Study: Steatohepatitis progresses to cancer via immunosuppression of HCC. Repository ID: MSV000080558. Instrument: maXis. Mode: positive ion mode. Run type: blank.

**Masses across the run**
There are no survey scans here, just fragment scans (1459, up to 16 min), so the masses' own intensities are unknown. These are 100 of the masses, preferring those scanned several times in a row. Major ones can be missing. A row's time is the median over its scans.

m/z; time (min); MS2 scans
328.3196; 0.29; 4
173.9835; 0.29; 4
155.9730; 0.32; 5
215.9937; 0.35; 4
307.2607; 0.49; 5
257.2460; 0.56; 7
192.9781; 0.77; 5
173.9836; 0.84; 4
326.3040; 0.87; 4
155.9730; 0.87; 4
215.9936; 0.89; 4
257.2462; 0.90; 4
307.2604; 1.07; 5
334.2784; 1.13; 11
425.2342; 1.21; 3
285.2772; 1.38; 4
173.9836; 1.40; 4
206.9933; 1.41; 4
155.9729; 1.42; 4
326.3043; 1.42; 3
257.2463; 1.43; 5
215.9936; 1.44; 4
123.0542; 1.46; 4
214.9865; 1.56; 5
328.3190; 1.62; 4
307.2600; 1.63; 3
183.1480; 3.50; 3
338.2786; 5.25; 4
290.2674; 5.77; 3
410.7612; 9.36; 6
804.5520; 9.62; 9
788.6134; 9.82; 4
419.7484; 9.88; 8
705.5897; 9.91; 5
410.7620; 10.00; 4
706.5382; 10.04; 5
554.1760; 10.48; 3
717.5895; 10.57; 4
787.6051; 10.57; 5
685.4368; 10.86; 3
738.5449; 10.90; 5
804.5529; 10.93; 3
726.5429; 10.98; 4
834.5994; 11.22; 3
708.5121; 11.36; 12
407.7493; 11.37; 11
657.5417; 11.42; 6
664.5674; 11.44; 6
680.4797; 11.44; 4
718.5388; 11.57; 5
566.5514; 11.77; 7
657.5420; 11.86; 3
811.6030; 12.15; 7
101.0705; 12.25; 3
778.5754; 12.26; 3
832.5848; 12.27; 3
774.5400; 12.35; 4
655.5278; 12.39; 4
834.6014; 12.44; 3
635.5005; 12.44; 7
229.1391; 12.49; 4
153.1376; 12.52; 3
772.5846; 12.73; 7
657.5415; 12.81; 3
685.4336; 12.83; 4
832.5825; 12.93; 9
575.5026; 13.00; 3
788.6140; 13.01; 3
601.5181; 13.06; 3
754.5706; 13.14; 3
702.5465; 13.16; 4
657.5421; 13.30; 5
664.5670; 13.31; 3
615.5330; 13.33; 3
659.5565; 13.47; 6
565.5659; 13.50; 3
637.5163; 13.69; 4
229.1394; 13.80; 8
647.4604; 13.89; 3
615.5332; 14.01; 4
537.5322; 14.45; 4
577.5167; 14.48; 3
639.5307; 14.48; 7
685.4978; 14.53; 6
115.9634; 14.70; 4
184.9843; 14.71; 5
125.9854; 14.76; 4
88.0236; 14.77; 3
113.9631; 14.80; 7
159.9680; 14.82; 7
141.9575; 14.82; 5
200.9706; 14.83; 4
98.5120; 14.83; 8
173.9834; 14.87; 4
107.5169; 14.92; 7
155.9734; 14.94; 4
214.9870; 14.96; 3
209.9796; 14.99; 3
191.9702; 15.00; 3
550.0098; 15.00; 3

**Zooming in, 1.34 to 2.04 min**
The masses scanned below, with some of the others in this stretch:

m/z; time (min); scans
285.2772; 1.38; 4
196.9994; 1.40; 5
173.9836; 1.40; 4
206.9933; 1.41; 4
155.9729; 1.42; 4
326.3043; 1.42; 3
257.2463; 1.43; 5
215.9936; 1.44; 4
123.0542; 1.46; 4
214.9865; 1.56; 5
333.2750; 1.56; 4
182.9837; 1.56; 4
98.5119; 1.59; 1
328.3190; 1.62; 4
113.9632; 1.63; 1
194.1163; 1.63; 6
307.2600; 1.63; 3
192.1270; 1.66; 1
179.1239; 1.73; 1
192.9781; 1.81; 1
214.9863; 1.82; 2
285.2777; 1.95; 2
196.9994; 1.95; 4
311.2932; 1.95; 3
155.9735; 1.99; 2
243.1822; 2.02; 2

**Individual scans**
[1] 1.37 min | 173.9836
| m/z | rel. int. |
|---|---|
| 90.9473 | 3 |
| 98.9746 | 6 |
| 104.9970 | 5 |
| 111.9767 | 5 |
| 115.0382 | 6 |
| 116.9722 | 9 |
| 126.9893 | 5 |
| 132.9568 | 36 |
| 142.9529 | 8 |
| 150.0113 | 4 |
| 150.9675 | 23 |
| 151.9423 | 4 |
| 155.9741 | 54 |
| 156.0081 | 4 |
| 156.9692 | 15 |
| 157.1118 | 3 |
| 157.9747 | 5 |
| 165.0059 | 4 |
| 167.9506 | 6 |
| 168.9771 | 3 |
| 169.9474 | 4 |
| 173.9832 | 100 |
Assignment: Reads as inorganic or metal-containing ion.

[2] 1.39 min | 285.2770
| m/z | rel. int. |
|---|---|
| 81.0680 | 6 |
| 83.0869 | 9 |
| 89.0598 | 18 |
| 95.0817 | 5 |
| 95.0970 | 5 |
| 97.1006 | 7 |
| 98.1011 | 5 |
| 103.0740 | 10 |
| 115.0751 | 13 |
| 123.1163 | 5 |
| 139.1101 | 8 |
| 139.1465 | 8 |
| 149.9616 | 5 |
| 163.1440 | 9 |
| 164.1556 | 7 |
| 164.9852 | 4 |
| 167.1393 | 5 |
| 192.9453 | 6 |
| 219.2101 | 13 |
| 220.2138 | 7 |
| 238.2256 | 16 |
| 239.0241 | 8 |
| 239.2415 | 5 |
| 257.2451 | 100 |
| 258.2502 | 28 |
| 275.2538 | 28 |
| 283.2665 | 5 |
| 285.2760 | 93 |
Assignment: [M+H]+ of C18H36O2; a weak lead is ethyl hexadecanoate, CCCCCCCCCCCCCCCC(=O)OCC or something close to it. Class: Fatty Acyls.
Structure candidates for C18H36O2 [M+H]+, most likely first:
  0.21 ethyl hexadecanoate, CCCCCCCCCCCCCCCC(=O)OCC
  0.11 stearic acid, CCCCCCCCCCCCCCCCCC(=O)O
  0.68 something else
Peaks:
  83.0869: C6H11+
  97.1006: C7H13+
  103.0740: C5H11O2+
  115.0751: C6H11O2+
  123.1163: C9H15+
  139.1101: C9H15O+
  139.1465: C10H19+
  219.2101: C16H27+
  257.2451: C16H33O2+
  285.2760: C18H37O2+ (precursor)

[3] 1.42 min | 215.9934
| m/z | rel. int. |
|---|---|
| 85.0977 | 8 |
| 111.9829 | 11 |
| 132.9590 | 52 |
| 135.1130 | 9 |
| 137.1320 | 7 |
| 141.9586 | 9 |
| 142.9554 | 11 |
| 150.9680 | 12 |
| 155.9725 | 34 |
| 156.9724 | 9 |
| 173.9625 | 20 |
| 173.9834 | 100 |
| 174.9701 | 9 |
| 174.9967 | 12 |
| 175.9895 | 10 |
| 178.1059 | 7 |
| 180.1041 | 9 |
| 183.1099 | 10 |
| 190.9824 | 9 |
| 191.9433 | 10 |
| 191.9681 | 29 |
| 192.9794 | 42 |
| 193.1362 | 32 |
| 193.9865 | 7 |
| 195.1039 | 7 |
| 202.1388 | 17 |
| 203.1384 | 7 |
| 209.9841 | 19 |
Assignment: Reads as inorganic or metal-containing ion. A better scan would help confirm this.

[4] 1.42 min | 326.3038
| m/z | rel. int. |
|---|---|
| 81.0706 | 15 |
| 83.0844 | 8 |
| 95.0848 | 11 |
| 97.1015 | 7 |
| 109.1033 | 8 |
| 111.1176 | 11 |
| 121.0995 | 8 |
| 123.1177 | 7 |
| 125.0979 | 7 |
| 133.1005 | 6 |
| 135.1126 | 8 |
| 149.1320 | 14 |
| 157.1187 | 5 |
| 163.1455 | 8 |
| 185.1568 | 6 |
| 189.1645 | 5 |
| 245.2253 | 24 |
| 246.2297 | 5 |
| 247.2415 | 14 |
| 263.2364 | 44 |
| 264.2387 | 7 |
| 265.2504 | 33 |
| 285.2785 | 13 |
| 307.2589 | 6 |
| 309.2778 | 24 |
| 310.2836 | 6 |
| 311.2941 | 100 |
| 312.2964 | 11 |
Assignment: The ion is C20H40NO2+.
Peaks:
  81.0706: C6H9+
  83.0844: C6H11+
  95.0848: C7H11+
  97.1015: C7H13+
  111.1176: C8H15+
  121.0995: C9H13+
  123.1177: C9H15+
  133.1005: C10H13+
  149.1320: C11H17+
  245.2253: C18H29+
  247.2415: C18H31+
  263.2364: C18H31O+
  265.2504: C18H33O+
  285.2785: C18H37O2+
  309.2778: C20H37O2+

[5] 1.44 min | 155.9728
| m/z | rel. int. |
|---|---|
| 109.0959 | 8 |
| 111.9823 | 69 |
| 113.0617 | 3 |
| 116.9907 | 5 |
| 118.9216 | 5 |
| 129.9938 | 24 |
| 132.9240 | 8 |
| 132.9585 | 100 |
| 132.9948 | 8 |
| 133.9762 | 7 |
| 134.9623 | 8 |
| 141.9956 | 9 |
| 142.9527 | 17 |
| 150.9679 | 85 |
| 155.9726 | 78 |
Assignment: Reads as inorganic or metal-containing ion.

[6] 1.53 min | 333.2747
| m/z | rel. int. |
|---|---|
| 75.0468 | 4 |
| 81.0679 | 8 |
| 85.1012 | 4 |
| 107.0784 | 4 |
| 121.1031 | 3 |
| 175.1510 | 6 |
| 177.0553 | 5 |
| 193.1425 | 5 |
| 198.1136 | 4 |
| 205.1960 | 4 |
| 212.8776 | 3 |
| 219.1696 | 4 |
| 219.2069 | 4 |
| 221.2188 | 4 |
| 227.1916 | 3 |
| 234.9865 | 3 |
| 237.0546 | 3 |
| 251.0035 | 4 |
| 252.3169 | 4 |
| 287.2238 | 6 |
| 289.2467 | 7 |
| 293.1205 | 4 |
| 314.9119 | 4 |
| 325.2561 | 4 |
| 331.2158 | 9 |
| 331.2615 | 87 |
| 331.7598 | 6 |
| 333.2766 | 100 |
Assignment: The ion is C20H38NaO2+. Another ion of the same compound would help confirm this.

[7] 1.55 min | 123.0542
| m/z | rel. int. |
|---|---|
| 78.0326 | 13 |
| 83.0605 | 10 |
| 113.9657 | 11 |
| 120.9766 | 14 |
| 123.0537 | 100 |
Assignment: Ion formula probably C6H7N2O+.

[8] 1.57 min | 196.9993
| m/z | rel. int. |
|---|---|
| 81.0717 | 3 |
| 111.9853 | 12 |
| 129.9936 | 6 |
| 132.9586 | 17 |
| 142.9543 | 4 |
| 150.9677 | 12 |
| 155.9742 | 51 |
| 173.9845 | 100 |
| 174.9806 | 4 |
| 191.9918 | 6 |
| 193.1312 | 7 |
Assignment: Reads as inorganic or metal-containing ion.

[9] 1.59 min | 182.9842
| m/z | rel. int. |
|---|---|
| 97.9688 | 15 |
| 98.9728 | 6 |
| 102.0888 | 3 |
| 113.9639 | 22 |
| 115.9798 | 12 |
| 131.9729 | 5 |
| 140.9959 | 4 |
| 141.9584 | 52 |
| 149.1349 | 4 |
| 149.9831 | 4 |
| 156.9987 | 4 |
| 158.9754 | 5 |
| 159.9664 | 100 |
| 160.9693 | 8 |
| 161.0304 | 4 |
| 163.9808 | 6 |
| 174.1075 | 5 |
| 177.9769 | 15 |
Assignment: Reads as inorganic or metal-containing ion.

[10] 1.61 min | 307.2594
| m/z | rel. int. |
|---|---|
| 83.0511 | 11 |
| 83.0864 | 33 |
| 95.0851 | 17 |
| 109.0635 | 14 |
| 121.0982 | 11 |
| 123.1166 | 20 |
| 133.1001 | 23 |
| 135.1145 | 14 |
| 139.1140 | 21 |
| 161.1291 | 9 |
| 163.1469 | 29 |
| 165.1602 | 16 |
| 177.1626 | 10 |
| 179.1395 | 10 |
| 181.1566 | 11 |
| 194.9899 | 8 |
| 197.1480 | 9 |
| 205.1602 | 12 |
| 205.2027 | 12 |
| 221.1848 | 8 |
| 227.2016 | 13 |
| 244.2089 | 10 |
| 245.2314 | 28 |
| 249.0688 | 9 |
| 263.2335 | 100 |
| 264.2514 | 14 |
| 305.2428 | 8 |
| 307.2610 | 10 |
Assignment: [M+Na]+ of C18H36O2; a weak lead is ethyl hexadecanoate, CCCCCCCCCCCCCCCC(=O)OCC or something close to it. Another ion of the same compound would help confirm this.
Peaks:
  83.0864: C6H11+
  95.0851: C7H11+
  123.1166: C9H15+
  179.1395: C10H20NaO+
  227.2016: C14H27O2+
  263.2335: C16H32NaO+
  307.2610: C18H36NaO2+ (precursor)

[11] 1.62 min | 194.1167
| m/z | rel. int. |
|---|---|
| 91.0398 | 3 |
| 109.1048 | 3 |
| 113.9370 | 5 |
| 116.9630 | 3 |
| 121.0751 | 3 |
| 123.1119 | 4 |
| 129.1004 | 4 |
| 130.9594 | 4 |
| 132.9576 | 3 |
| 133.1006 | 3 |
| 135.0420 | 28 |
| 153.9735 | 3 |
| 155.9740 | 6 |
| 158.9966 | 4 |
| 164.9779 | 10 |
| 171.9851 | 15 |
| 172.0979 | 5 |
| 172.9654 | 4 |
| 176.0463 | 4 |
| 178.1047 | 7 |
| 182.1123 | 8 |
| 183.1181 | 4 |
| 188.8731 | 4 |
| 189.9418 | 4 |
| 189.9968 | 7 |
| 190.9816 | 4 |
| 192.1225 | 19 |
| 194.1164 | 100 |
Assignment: The ion is C11H16NO2+. A better scan would help confirm this.

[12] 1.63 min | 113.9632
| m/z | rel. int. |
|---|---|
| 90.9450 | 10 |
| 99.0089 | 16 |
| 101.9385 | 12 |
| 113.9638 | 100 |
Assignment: Reads as inorganic or metal-containing ion. A better scan would help confirm this.

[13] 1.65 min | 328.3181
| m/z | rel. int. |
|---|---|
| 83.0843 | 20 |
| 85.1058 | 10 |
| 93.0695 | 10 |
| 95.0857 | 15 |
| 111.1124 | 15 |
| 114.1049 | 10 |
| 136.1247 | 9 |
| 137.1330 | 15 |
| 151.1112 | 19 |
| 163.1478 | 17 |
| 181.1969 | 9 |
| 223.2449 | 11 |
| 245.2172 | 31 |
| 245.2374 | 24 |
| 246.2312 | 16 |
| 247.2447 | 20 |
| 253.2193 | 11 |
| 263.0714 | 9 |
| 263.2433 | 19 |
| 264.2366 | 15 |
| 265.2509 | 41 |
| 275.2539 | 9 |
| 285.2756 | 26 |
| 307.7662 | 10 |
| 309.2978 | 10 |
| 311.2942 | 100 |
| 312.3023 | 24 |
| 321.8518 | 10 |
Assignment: Ion formula probably C20H42NO2+. A better scan would help confirm this.
Peaks:
  83.0843: C6H11+
  93.0695: C7H9+
  95.0857: C7H11+
  137.1330: C10H17+
  151.1112: C10H15O+
  163.1478: C12H19+
  265.2509: C18H33O+
  285.2756: C18H37O2+
  311.2942: C20H39O2+

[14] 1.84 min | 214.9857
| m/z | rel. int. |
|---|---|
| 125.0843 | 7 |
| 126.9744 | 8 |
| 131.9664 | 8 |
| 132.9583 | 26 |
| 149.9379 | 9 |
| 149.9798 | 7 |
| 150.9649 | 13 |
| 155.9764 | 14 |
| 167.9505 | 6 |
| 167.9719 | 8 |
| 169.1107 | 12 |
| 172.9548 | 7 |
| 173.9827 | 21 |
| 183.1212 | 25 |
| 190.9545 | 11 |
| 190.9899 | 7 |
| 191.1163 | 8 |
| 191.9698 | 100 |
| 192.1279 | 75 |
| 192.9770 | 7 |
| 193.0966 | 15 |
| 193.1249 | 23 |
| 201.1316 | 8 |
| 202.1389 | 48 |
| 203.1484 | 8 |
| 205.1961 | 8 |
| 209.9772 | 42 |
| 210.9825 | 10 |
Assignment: Reads as inorganic or metal-containing ion. A better scan would help confirm this.

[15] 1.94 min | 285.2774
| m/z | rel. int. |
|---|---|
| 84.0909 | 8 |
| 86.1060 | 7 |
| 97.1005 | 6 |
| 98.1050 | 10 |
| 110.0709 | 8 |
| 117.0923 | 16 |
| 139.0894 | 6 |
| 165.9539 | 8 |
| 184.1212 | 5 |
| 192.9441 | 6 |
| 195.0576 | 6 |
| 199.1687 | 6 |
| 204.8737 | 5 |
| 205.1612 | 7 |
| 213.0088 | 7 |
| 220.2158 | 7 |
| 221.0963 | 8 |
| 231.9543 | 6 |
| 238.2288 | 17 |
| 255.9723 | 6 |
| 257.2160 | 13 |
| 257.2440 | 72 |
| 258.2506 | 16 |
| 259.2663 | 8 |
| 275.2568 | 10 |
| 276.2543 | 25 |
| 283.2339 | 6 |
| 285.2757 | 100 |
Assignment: Ion formula probably C18H37O2+. A better scan would help confirm this. Much of the strong signal is not assigned to this ion.

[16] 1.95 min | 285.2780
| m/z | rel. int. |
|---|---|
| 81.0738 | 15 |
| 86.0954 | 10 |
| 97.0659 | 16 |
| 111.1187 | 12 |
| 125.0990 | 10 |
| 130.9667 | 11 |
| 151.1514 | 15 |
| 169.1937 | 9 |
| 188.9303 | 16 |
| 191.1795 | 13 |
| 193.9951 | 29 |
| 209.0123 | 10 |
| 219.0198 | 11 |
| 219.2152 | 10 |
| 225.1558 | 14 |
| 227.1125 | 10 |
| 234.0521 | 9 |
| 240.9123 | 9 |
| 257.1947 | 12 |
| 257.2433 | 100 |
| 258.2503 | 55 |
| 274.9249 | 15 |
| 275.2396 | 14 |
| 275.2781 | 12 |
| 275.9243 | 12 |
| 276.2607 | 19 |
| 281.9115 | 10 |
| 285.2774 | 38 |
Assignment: Ion formula probably C18H37O2+. A better scan would help confirm this. Much of the strong signal is not assigned to this ion.

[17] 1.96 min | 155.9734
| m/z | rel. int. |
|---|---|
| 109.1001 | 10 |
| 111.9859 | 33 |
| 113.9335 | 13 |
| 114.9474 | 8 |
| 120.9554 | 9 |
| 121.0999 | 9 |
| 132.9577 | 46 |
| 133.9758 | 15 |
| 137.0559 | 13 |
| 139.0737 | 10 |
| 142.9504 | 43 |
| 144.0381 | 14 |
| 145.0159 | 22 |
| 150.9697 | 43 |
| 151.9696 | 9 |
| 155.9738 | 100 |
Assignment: Reads as inorganic or metal-containing ion. A better scan would help confirm this.

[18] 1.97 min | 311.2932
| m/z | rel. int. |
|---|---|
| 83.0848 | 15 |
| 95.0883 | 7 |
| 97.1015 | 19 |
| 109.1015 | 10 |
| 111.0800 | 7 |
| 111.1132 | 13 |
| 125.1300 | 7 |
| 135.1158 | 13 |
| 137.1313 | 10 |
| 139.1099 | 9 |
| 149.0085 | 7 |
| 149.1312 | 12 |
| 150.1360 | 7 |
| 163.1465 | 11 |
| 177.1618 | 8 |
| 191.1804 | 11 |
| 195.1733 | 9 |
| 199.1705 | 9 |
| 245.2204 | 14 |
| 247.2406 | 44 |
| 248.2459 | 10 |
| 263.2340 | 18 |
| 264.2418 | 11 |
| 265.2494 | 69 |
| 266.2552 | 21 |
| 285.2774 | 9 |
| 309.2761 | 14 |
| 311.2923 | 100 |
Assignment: The ion is C20H39O2+. Class: Fatty Acyls.
Peaks:
  83.0848: C6H11+
  97.1015: C7H13+
  109.1015: C8H13+
  111.0800: C7H11O+
  135.1158: C10H15+
  137.1313: C10H17+
  139.1099: C9H15O+
  149.1312: C11H17+
  163.1465: C12H19+
  195.1733: C13H23O+
  199.1705: C12H23O2+
  247.2406: C18H31+
  263.2340: C18H31O+
  285.2774: C18H37O2+
  311.2923: C20H39O2+ (precursor)

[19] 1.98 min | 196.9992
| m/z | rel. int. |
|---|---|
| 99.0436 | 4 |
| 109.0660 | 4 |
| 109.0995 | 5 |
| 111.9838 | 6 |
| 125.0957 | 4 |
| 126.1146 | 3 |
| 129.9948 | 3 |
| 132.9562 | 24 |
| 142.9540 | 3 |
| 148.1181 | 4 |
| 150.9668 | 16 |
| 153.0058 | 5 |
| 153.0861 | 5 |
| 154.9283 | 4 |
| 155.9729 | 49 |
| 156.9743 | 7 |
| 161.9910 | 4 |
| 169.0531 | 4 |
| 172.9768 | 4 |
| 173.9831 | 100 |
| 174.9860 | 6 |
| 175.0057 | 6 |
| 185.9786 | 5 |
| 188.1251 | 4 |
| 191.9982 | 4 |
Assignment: Reads as inorganic or metal-containing ion.

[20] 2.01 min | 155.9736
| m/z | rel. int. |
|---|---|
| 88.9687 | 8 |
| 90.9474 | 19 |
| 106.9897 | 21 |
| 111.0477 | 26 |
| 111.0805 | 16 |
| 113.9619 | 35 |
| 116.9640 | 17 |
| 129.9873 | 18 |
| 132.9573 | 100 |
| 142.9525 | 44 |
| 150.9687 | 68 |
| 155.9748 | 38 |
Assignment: Reads as inorganic or metal-containing ion. A better scan would help confirm this.

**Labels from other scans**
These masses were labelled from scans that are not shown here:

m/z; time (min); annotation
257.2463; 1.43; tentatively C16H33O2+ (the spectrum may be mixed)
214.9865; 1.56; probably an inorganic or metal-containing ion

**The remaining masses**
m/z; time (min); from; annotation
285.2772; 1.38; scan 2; tentatively ethyl hexadecanoate or an isomer, C18H36O2 [M+H]+
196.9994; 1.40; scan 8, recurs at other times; probably an inorganic or metal-containing ion (perhaps background, or a peak's tail)
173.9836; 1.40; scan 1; probably an inorganic or metal-containing ion
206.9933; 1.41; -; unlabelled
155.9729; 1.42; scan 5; probably an inorganic or metal-containing ion
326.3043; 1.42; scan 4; C20H40NO2+
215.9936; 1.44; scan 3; probably an inorganic or metal-containing ion
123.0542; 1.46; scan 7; tentatively C6H7N2O+
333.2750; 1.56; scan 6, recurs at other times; probably C20H38NaO2+ (perhaps background, or a peak's tail)
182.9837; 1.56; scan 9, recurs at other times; probably an inorganic or metal-containing ion (perhaps background, or a peak's tail)
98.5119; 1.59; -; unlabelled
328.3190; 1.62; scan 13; tentatively C20H42NO2+
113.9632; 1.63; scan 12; probably an inorganic or metal-containing ion
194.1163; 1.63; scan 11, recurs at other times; probably C11H16NO2+ (perhaps background, or a peak's tail)
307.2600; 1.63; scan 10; tentatively ethyl hexadecanoate or an isomer, C18H36O2 [M+Na]+
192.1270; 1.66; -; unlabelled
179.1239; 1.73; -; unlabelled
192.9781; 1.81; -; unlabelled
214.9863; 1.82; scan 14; probably an inorganic or metal-containing ion
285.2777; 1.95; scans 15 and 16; tentatively C18H37O2+ (the spectrum may be mixed)
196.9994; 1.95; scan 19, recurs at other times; probably an inorganic or metal-containing ion (perhaps background, or a peak's tail)
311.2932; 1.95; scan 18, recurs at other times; C20H39O2+ (perhaps background, or a peak's tail)
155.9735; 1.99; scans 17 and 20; probably an inorganic or metal-containing ion
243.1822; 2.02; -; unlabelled